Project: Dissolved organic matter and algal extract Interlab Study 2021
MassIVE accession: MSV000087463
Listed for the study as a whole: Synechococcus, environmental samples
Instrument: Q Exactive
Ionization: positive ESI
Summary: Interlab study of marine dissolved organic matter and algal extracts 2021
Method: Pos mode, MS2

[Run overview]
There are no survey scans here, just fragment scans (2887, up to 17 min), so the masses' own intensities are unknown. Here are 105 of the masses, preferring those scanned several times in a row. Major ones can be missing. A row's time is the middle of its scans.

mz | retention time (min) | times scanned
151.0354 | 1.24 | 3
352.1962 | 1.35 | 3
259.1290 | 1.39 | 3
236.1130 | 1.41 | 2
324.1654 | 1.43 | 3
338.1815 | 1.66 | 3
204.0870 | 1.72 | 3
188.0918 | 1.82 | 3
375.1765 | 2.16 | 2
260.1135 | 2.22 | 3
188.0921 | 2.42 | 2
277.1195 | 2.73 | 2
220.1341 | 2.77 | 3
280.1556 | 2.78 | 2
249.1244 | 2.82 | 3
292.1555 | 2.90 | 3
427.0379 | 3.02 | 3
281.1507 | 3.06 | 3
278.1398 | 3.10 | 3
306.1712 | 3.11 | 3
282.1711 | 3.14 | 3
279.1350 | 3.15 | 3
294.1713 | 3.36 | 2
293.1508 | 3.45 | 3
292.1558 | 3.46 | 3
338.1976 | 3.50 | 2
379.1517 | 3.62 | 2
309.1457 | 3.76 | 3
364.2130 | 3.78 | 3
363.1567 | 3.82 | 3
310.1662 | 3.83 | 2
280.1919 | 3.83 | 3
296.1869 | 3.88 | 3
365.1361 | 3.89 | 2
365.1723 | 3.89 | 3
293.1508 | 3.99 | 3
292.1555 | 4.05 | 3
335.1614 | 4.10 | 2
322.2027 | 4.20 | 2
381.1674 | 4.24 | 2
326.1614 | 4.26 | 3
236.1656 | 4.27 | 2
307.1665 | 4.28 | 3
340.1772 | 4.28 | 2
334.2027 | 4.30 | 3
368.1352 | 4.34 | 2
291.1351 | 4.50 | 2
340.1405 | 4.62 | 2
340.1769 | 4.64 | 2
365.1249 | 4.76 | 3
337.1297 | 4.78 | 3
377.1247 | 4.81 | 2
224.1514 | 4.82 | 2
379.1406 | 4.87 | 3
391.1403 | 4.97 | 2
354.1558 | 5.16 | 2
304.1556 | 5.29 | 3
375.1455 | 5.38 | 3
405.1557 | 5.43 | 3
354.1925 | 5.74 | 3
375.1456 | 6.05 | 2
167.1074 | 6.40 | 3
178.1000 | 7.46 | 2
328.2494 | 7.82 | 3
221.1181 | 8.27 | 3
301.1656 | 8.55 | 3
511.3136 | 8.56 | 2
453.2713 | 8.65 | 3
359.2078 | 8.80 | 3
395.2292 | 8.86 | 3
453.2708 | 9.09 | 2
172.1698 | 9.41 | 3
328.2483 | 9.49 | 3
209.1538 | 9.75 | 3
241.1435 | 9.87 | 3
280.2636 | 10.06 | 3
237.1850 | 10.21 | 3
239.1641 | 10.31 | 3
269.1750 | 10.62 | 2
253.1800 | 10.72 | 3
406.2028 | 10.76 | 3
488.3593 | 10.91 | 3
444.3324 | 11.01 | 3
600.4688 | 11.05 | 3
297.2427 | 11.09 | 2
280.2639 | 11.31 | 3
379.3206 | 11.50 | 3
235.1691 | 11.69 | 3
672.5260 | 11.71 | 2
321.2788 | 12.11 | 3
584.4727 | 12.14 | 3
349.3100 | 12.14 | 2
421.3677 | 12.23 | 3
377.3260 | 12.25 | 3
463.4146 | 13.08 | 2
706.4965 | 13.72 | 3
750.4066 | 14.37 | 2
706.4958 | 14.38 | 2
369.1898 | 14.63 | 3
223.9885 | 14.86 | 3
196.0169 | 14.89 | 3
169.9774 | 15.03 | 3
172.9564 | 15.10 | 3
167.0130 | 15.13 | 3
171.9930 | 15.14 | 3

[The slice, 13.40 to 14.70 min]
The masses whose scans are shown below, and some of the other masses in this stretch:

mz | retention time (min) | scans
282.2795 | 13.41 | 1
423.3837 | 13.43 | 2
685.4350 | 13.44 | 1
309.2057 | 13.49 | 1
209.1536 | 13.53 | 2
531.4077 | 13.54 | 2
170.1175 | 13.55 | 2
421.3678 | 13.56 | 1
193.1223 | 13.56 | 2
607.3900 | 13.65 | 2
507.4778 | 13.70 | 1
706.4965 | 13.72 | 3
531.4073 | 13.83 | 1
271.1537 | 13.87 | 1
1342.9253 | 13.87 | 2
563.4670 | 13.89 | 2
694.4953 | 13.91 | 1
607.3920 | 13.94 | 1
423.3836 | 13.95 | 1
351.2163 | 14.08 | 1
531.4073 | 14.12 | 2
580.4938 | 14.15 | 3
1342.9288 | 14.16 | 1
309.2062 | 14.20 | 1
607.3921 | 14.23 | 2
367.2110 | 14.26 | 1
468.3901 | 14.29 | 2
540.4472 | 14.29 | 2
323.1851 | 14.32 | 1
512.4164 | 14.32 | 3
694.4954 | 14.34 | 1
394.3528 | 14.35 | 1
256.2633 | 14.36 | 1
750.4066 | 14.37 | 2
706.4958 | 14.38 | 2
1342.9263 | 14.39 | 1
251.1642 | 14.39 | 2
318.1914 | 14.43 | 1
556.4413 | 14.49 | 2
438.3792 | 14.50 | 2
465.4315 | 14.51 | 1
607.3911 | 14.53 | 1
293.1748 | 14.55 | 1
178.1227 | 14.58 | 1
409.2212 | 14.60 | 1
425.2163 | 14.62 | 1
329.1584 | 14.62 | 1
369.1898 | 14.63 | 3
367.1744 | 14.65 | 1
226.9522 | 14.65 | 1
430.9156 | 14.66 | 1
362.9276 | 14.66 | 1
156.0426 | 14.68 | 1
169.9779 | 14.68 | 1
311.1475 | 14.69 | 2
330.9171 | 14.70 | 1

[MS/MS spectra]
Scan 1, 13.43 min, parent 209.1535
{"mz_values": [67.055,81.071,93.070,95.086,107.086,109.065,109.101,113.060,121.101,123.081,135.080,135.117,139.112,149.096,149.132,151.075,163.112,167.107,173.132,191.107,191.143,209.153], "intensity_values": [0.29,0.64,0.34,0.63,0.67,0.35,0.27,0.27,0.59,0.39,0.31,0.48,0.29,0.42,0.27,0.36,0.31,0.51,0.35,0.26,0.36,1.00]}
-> The ion is C13H21O2+. Confidence 1.00.
Assigned peaks:
  67.055 C5H7+
  81.071 C6H9+
  93.070 C7H9+
  95.086 C7H11+
  107.086 C8H11+
  109.065 C7H9O+
  109.101 C8H13+
  113.060 C6H9O2+ (C7H12 lost)
  135.080 C9H11O+ (C4H10O lost)
  135.117 C10H15+ (C3H6O2 lost)
  139.112 C9H15O+ (C4H6O lost)
  149.096 C10H13O+ (C3H8O lost)
  149.132 C11H17+ (C2H4O2 lost)
  151.075 C9H11O2+ (C4H10 lost)
  163.112 C11H15O+ (C2H6O lost)
  167.107 C10H15O2+ (C3H6 lost)
  173.132 C13H17+ (2 H2O lost)
  191.143 C13H19O+ (H2O lost)
  209.153 C13H21O2+ precursor

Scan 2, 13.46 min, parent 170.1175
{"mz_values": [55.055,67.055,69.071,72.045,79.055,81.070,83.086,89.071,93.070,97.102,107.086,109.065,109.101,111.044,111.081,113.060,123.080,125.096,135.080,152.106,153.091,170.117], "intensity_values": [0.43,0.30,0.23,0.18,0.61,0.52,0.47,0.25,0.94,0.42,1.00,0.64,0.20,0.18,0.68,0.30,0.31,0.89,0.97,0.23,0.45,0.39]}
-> The ion is C9H16NO2+. Confidence 1.00.
Assigned peaks:
  55.055 C4H7+
  67.055 C5H7+
  69.071 C5H9+
  72.045 C3H6NO+ (C6H10O lost)
  79.055 C6H7+ (C3H9NO2 lost)
  81.070 C6H9+ (C3H7NO2 lost)
  83.086 C6H11+ (C3H5NO2 lost)
  93.070 C7H9+ (C2H7NO2 lost)
  97.102 C7H13+ (C2H3NO2 lost)
  107.086 C8H11+ (CH5NO2 lost)
  109.065 C7H9O+ (C2H7NO lost)
  109.101 C8H13+ (CH3NO2 lost)
  111.044 C6H7O2+ (C3H9N lost)
  111.081 C7H11O+ (C2H5NO lost)
  113.060 C6H9O2+ (C3H7N lost)
  125.096 C8H13O+ (CH3NO lost)
  135.080 C9H11O+ (H2O + NH3 lost)
  152.106 C9H14NO+ (H2O lost)
  153.091 C9H13O2+ (NH3 lost)
  170.117 C9H16NO2+ precursor

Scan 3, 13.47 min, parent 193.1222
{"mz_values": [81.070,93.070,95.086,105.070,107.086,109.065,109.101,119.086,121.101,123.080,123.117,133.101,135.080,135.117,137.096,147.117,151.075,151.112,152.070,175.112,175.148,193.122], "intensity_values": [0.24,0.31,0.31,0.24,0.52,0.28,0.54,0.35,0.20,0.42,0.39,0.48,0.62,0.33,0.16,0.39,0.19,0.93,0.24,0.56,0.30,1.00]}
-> The ion is C12H17O2+. Confidence 1.00.
Assigned peaks:
  81.070 C6H9+
  93.070 C7H9+
  95.086 C7H11+ (C5H6O2 lost)
  105.070 C8H9+ (C4H8O2 lost)
  107.086 C8H11+ (C4H6O2 lost)
  109.065 C7H9O+ (C5H8O lost)
  109.101 C8H13+ (C4H4O2 lost)
  119.086 C9H11+ (C3H6O2 lost)
  123.117 C9H15+ (C3H2O2 lost)
  135.080 C9H11O+ (C3H6O lost)
  135.117 C10H15+ (C2H2O2 lost)
  147.117 C11H15+ (CH2O2 lost)
  151.075 C9H11O2+ (C3H6 lost)
  151.112 C10H15O+ (C2H2O lost)
  175.112 C12H15O+ (H2O lost)
  193.122 C12H17O2+ precursor

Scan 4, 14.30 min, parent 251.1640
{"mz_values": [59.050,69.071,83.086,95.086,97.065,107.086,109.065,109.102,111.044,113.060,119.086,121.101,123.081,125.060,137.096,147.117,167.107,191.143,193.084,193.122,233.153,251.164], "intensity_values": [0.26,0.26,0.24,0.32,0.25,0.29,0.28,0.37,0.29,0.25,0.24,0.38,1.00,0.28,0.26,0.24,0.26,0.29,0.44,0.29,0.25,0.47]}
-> Likely formula C15H22O3 ([M+H]+, ion C15H23O3+). Confidence 0.72.
Assigned peaks:
  59.050 C3H7O+
  69.071 C5H9+
  83.086 C6H11+
  95.086 C7H11+
  97.065 C6H9O+
  107.086 C8H11+
  109.065 C7H9O+
  109.102 C8H13+
  111.044 C6H7O2+
  113.060 C6H9O2+
  119.086 C9H11+
  125.060 C7H9O2+
  147.117 C11H15+
  167.107 C10H15O2+ (C5H8O lost)
  191.143 C13H19O+ (C2H4O2 lost)
  193.122 C12H17O2+ (C3H6O lost)
  233.153 C15H21O2+ (H2O lost)
  251.164 C15H23O3+ precursor

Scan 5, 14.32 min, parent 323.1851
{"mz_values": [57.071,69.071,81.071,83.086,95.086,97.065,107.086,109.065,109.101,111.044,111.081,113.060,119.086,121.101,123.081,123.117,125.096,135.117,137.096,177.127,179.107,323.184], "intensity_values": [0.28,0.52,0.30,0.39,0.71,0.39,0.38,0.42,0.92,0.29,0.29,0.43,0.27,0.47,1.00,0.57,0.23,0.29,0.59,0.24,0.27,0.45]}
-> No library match. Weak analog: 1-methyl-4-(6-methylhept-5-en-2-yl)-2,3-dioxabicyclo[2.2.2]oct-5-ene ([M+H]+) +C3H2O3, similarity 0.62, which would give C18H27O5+. Formula candidates: C18H27O5+ 0.71. The first would be C18H26O5 as [M+H]+. Assuming C18H27O5+: peaks explained: 179.107 C11H15O2+, 177.127 C12H17O+, 135.117 C10H15+, 125.096 C8H13O+, 123.117 C9H15+, 119.086 C9H11+, 113.060 C6H9O2+, 111.081 C7H11O+, 111.044 C6H7O2+, 109.101 C8H13+, 109.065 C7H9O+, 107.086 C8H11+, 97.065 C6H9O+, 95.086 C7H11+, 83.086 C6H11+, 81.071 C6H9+, 69.071 C5H9+, 57.071 C4H9+. Mass differences fit C6H10O4 to 177.127.

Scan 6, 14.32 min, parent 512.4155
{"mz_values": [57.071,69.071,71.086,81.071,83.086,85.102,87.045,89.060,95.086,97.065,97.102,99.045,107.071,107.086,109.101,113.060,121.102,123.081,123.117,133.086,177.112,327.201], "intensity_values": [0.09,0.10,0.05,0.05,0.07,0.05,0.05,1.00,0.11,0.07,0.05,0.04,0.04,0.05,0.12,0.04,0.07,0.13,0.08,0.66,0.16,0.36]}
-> Likely formula C26H54O8 ([M+NH4]+, ion C26H58NO8+). Confidence 0.89.
Assigned peaks:
  57.071 C4H9+
  69.071 C5H9+
  71.086 C5H11+
  81.071 C6H9+
  83.086 C6H11+
  85.102 C6H13+
  87.045 C4H7O2+
  89.060 C4H9O2+
  95.086 C7H11+
  97.065 C6H9O+
  97.102 C7H13+
  99.045 C5H7O2+
  107.071 C4H11O3+
  107.086 C8H11+
  109.101 C8H13+
  113.060 C6H9O2+
  123.117 C9H15+
  177.112 C8H17O4+
  327.201 C14H31O8+

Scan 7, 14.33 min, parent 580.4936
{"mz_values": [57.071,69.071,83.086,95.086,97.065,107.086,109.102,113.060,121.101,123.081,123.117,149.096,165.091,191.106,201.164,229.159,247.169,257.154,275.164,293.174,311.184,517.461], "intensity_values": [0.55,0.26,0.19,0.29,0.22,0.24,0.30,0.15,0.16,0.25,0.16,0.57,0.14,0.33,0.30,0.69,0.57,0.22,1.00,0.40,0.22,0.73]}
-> Likely formula C35H62O5 ([M+NH4]+, ion C35H66NO5+). Confidence 0.88.
Assigned peaks:
  57.071 C4H9+
  69.071 C5H9+
  83.086 C6H11+
  95.086 C7H11+
  97.065 C6H9O+
  107.086 C8H11+
  109.102 C8H13+
  113.060 C6H9O2+
  123.117 C9H15+
  149.096 C10H13O+
  165.091 C10H13O2+
  191.106 C12H15O2+
  201.164 C15H21+
  229.159 C16H21O+
  247.169 C16H23O2+
  257.154 C17H21O2+
  275.164 C17H23O3+
  293.174 C17H25O4+
  517.461 C34H61O3+ (CH5NO2 lost)

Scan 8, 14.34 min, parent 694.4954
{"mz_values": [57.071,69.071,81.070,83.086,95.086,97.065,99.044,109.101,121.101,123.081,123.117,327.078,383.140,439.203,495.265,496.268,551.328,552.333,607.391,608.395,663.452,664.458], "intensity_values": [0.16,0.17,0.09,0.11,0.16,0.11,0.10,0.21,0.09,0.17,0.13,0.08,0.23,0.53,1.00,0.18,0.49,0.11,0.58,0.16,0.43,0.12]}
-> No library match. Formula candidates: C36H72NO9S+ 0.11. Mass differences fit CH5N to 663.452. Small ions: 83.086 C6H11+, 69.071 C5H9+, 57.071 C4H9+.

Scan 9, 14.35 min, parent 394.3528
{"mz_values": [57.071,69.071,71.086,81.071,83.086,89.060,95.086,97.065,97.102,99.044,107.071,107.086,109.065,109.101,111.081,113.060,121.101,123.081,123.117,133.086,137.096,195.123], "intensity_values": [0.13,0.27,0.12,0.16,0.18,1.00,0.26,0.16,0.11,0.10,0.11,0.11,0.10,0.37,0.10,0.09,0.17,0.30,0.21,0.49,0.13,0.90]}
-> Likely formula C21H44O5 ([M+NH4]+, ion C21H48NO5+). Confidence 0.91. Class: Organooxygen compounds. This scan alone may not settle the call.
Structure candidates for C21H44O5 [M+NH4]+, most likely first:
  2-[2-[2-(2-tridecoxyethoxy)ethoxy]ethoxy]ethanol, CCCCCCCCCCCCCOCCOCCOCCOCCO, p=12%
  2-[2-[2-(2-tridecan-7-yloxyethoxy)ethoxy]ethoxy]ethanol, CCCCCCC(CCCCCC)OCCOCCOCCOCCO, p=6%
  CCCCCCCCCCCC(C)OCCOCCOCCOCCO (in silico), p=4%
  other, p=78%
Assigned peaks:
  57.071 C4H9+
  69.071 C5H9+
  71.086 C5H11+
  81.071 C6H9+
  83.086 C6H11+
  95.086 C7H11+
  97.065 C6H9O+
  97.102 C7H13+
  99.044 C5H7O2+
  107.071 C4H11O3+
  107.086 C8H11+
  109.065 C7H9O+
  109.101 C8H13+
  111.081 C7H11O+
  113.060 C6H9O2+
  123.117 C9H15+
  195.123 C8H19O5+

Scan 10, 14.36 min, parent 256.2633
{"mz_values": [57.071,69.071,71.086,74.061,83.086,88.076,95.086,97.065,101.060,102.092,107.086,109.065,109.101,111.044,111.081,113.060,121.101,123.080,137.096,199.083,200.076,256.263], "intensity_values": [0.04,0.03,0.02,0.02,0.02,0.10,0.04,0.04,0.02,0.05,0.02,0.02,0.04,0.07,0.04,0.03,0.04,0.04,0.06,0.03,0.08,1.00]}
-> Likely formula C16H33NO ([M+H]+, ion C16H34NO+). Confidence 0.79.
Structure candidates for C16H33NO [M+H]+, most likely first:
  Palmitamide, CCCCCCCCCCCCCCCC(N)=O, p=21%
  other, p=79%
Assigned peaks:
  57.071 C4H9+
  69.071 C5H9+
  71.086 C5H11+
  74.061 C3H8NO+
  83.086 C6H11+
  88.076 C4H10NO+
  95.086 C7H11+
  97.065 C6H9O+
  102.092 C5H12NO+
  107.086 C8H11+
  109.101 C8H13+
  111.081 C7H11O+
  256.263 C16H34NO+ precursor

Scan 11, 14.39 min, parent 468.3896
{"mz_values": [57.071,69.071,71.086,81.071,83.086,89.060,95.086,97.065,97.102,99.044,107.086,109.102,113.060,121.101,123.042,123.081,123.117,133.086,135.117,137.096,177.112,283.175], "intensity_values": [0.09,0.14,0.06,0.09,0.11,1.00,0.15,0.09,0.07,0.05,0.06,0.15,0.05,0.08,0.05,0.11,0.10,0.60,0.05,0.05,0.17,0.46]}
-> Likely formula C24H50O7 ([M+NH4]+, ion C24H54NO7+). Confidence 0.77.
Structure candidates for C24H50O7 [M+NH4]+, most likely first:
  Hexaethylene glycol monododecyl ether, CCCCCCCCCCCCOCCOCCOCCOCCOCCOCCO, p=38%
  CCCCCCCCCCC(C)OCCOCCOCCOCCOCCOCCO (in silico), p=5%
  other, p=57%
Assigned peaks:
  57.071 C4H9+
  69.071 C5H9+
  71.086 C5H11+
  81.071 C6H9+
  83.086 C6H11+
  95.086 C7H11+
  97.065 C6H9O+
  97.102 C7H13+
  99.044 C5H7O2+
  107.086 C8H11+
  109.102 C8H13+
  113.060 C6H9O2+
  123.117 C9H15+
  135.117 C10H15+
  283.175 C12H27O7+

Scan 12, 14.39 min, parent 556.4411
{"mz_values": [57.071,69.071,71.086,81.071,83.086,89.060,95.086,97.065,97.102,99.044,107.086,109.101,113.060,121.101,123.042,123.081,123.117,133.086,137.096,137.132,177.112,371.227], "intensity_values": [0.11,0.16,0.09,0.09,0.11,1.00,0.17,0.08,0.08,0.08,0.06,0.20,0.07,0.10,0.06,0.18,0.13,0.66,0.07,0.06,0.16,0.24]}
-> Likely formula C28H58O9 ([M+NH4]+, ion C28H62NO9+). This scan alone may not settle the call. Confidence 0.82.
Structure candidates for C28H58O9 [M+NH4]+, most likely first:
  Octaethylene glycol monododecyl ether, CCCCCCCCCCCCOCCOCCOCCOCCOCCOCCOCCOCCO, p=40%
  CCCCCCOCCOCCOCCOCCOCCOCCOCCOCCOCCCCCC, p=3%
  other, p=57%
Assigned peaks:
  57.071 C4H9+
  69.071 C5H9+
  71.086 C5H11+
  81.071 C6H9+
  83.086 C6H11+
  89.060 C4H9O2+
  95.086 C7H11+
  97.065 C6H9O+
  97.102 C7H13+
  99.044 C5H7O2+
  107.086 C8H11+
  109.101 C8H13+
  113.060 C6H9O2+
  123.117 C9H15+
  137.132 C10H17+
  177.112 C8H17O4+
  371.227 C16H35O9+

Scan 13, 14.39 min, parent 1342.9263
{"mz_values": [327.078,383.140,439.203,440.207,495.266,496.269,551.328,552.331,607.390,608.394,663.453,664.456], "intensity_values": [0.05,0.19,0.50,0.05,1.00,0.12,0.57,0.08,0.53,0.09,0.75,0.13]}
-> The ion is C84H130NO8P2+. This ion alone may not settle the call. Some main peaks are unassigned, so the spectrum may be mixed.

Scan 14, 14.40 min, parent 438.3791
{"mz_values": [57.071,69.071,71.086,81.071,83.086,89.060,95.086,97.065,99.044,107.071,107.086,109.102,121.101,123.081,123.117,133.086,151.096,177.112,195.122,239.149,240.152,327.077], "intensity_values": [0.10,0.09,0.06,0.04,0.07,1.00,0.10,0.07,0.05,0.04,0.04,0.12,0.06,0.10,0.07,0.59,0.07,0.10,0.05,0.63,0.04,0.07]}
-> Likely formula C23H48O6 ([M+NH4]+, ion C23H52NO6+). Confidence 0.90.
Assigned peaks:
  57.071 C4H9+
  69.071 C5H9+
  71.086 C5H11+
  81.071 C6H9+
  83.086 C6H11+
  95.086 C7H11+
  97.065 C6H9O+
  99.044 C5H7O2+
  107.071 C4H11O3+
  109.102 C8H13+
  123.117 C9H15+
  151.096 C6H15O4+
  195.122 C8H19O5+
  239.149 C10H23O6+

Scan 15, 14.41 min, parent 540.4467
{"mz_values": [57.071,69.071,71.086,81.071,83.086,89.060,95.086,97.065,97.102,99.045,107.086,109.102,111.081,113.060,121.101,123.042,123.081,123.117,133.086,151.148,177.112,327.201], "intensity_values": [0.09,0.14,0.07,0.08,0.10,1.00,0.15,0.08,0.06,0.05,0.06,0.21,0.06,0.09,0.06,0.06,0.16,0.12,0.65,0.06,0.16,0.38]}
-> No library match. No confident formula. Small ions: 97.102 C7H13+, 89.060 C4H9O2+, 83.086 C6H11+, 71.086 C5H11+, 69.071 C5H9+, 57.071 C4H9+.

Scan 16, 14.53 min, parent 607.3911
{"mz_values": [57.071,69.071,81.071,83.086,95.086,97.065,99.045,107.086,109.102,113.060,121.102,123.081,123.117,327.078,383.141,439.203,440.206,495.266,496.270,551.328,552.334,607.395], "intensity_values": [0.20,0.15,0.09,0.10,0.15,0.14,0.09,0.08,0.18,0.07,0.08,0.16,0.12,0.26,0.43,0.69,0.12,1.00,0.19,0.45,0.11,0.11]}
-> Likely formula C38H55O4P ([M+H]+, ion C38H56O4P+). Confidence 0.78.
Structure candidates for C38H55O4P [M+H]+, most likely first:
  CC(C)(C)c1ccc(OP(=O)(Oc2ccc(C(C)(C)C)cc2C(C)(C)C)Oc2ccc(C(C)(C)C)cc2C(C)(C)C)cc1 (in silico), p=20%
  other, p=80%
Assigned peaks:
  57.071 C4H9+
  69.071 C5H9+
  81.071 C6H9+
  83.086 C6H11+
  95.086 C7H11+
  97.065 C6H9O+
  107.086 C8H11+
  109.102 C8H13+
  123.117 C9H15+
  383.141 C22H24O4P+
  439.203 C26H32O4P+
  495.266 C30H40O4P+
  551.328 C34H48O4P+ (C4H8 lost)
  607.395 C38H56O4P+ precursor

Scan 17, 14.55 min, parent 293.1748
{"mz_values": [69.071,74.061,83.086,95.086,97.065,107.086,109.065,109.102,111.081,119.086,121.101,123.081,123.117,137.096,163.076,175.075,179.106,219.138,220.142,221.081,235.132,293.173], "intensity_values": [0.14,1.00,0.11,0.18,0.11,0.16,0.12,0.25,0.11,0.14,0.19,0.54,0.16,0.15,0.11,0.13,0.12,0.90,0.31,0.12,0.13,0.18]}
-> Likely formula C17H24O4 ([M+H]+, ion C17H25O4+). Confidence 0.86.
Assigned peaks:
  69.071 C5H9+
  83.086 C6H11+
  95.086 C7H11+
  97.065 C6H9O+
  107.086 C8H11+
  109.065 C7H9O+
  109.102 C8H13+
  111.081 C7H11O+
  119.086 C9H11+
  123.117 C9H15+
  163.076 C10H11O2+
  175.075 C11H11O2+
  179.106 C11H15O2+
  219.138 C14H19O2+ (C3H6O2 lost)
  221.081 C12H13O4+ (C5H12 lost)
  235.132 C14H19O3+ (C3H6O lost)
  293.173 C17H25O4+ precursor

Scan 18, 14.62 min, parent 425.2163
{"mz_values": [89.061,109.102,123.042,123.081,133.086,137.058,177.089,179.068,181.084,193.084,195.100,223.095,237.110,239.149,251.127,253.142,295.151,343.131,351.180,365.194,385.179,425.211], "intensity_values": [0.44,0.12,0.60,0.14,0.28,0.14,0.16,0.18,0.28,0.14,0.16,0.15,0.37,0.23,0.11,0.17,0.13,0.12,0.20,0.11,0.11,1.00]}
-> Likely formula C20H34O8 ([M+Na]+, ion C20H34NaO8+). Confidence 0.87.
Assigned peaks:
  89.061 C4H9O2+
  109.102 C8H13+
  123.042 C5H8NaO2+
  137.058 C6H10NaO2+
  177.089 C9H14NaO2+
  179.068 C8H12NaO3+
  181.084 C8H14NaO3+
  193.084 C9H14NaO3+
  195.100 C9H16NaO3+
  223.095 C10H16NaO4+
  237.110 C11H18NaO4+
  239.149 C10H23O6+
  295.151 C14H24NaO5+
  365.194 C18H30NaO6+ (C2H4O2 lost)

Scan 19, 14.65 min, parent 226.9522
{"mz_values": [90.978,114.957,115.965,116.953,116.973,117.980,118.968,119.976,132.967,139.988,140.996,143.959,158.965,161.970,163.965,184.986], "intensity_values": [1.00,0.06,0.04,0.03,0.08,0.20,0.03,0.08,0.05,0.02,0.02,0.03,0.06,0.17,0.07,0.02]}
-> Reads as salt cluster ion. Confidence 0.80.

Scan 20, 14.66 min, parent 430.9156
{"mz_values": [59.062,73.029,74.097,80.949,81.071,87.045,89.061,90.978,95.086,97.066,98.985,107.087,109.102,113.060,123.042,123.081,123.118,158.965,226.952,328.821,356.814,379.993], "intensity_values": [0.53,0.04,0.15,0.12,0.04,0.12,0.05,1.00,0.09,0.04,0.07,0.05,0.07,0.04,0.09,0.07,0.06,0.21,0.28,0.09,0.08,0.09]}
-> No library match. No confident formula. Small ions: 89.061 C4H9O2+, 87.045 C4H7O2+, 74.097 C4H12N+, 59.062 C2H7N2+.

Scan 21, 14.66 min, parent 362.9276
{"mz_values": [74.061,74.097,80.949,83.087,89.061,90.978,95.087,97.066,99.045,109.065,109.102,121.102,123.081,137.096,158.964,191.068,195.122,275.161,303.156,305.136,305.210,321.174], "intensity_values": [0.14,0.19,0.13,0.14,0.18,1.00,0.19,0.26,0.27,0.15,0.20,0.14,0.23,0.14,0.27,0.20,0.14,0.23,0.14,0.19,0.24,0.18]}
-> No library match. No confident formula. Small ions: 95.087 C7H11+, 89.061 C4H9O2+, 83.087 C6H11+, 74.097 C4H12N+, 74.061 C3H8NO+.

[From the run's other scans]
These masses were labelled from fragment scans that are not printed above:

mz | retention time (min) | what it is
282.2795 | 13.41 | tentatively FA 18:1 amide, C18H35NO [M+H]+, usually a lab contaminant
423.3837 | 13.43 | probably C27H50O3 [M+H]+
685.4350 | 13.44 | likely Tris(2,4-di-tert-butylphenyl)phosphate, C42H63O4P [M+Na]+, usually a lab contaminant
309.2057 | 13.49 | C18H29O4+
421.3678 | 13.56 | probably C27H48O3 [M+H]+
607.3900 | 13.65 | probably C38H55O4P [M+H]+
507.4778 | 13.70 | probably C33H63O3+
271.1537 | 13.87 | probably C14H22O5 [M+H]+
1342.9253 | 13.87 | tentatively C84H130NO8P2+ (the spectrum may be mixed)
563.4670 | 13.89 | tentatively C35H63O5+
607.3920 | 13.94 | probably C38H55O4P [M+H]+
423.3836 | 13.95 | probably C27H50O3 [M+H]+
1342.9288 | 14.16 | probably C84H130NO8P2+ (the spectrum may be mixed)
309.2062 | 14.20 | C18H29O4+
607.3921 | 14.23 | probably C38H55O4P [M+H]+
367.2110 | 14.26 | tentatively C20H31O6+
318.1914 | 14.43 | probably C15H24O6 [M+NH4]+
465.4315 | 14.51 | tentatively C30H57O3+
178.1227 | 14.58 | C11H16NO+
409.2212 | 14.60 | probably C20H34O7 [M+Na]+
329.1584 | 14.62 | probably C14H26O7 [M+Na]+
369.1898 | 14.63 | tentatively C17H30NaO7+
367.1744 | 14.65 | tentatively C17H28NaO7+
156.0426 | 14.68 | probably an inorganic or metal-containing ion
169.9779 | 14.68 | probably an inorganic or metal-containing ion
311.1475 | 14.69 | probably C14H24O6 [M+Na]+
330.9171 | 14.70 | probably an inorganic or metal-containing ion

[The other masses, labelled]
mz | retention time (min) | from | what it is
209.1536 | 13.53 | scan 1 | C13H21O2+
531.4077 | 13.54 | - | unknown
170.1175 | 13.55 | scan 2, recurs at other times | C9H16NO2+ (perhaps background, or a peak's tail)
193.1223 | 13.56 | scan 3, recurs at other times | C12H17O2+ (perhaps background, or a peak's tail)
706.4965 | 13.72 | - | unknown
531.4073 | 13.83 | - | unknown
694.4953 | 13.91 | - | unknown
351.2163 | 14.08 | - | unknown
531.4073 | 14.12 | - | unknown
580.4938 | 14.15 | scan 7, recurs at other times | probably C35H62O5 [M+NH4]+ (perhaps background, or a peak's tail)
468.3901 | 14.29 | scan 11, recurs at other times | probably C24H50O7 [M+NH4]+ (perhaps background, or a peak's tail)
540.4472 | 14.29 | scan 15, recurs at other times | unknown (perhaps background, or a peak's tail)
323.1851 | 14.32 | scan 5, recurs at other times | unknown (perhaps background, or a peak's tail)
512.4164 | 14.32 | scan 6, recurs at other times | probably C26H54O8 [M+NH4]+ (perhaps background, or a peak's tail)
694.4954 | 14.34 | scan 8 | unknown
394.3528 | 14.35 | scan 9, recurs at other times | probably C21H44O5 [M+NH4]+ (perhaps background, or a peak's tail)
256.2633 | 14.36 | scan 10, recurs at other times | probably C16H33NO [M+H]+ (perhaps background, or a peak's tail)
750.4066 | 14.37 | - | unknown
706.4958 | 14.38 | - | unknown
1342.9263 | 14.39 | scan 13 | probably C84H130NO8P2+ (the spectrum may be mixed)
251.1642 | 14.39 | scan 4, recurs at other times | probably C15H22O3 [M+H]+ (perhaps background, or a peak's tail)
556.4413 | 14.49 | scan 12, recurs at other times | probably C28H58O9 [M+NH4]+ (perhaps background, or a peak's tail)
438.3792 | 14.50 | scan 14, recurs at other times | probably C23H48O6 [M+NH4]+ (perhaps background, or a peak's tail)
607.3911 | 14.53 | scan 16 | probably C38H55O4P [M+H]+
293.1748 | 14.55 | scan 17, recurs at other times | probably C17H24O4 [M+H]+ (perhaps background, or a peak's tail)
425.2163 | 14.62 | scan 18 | probably C20H34O8 [M+Na]+
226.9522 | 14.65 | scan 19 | probably a salt cluster ion
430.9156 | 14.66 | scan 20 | unknown
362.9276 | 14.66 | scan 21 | unknown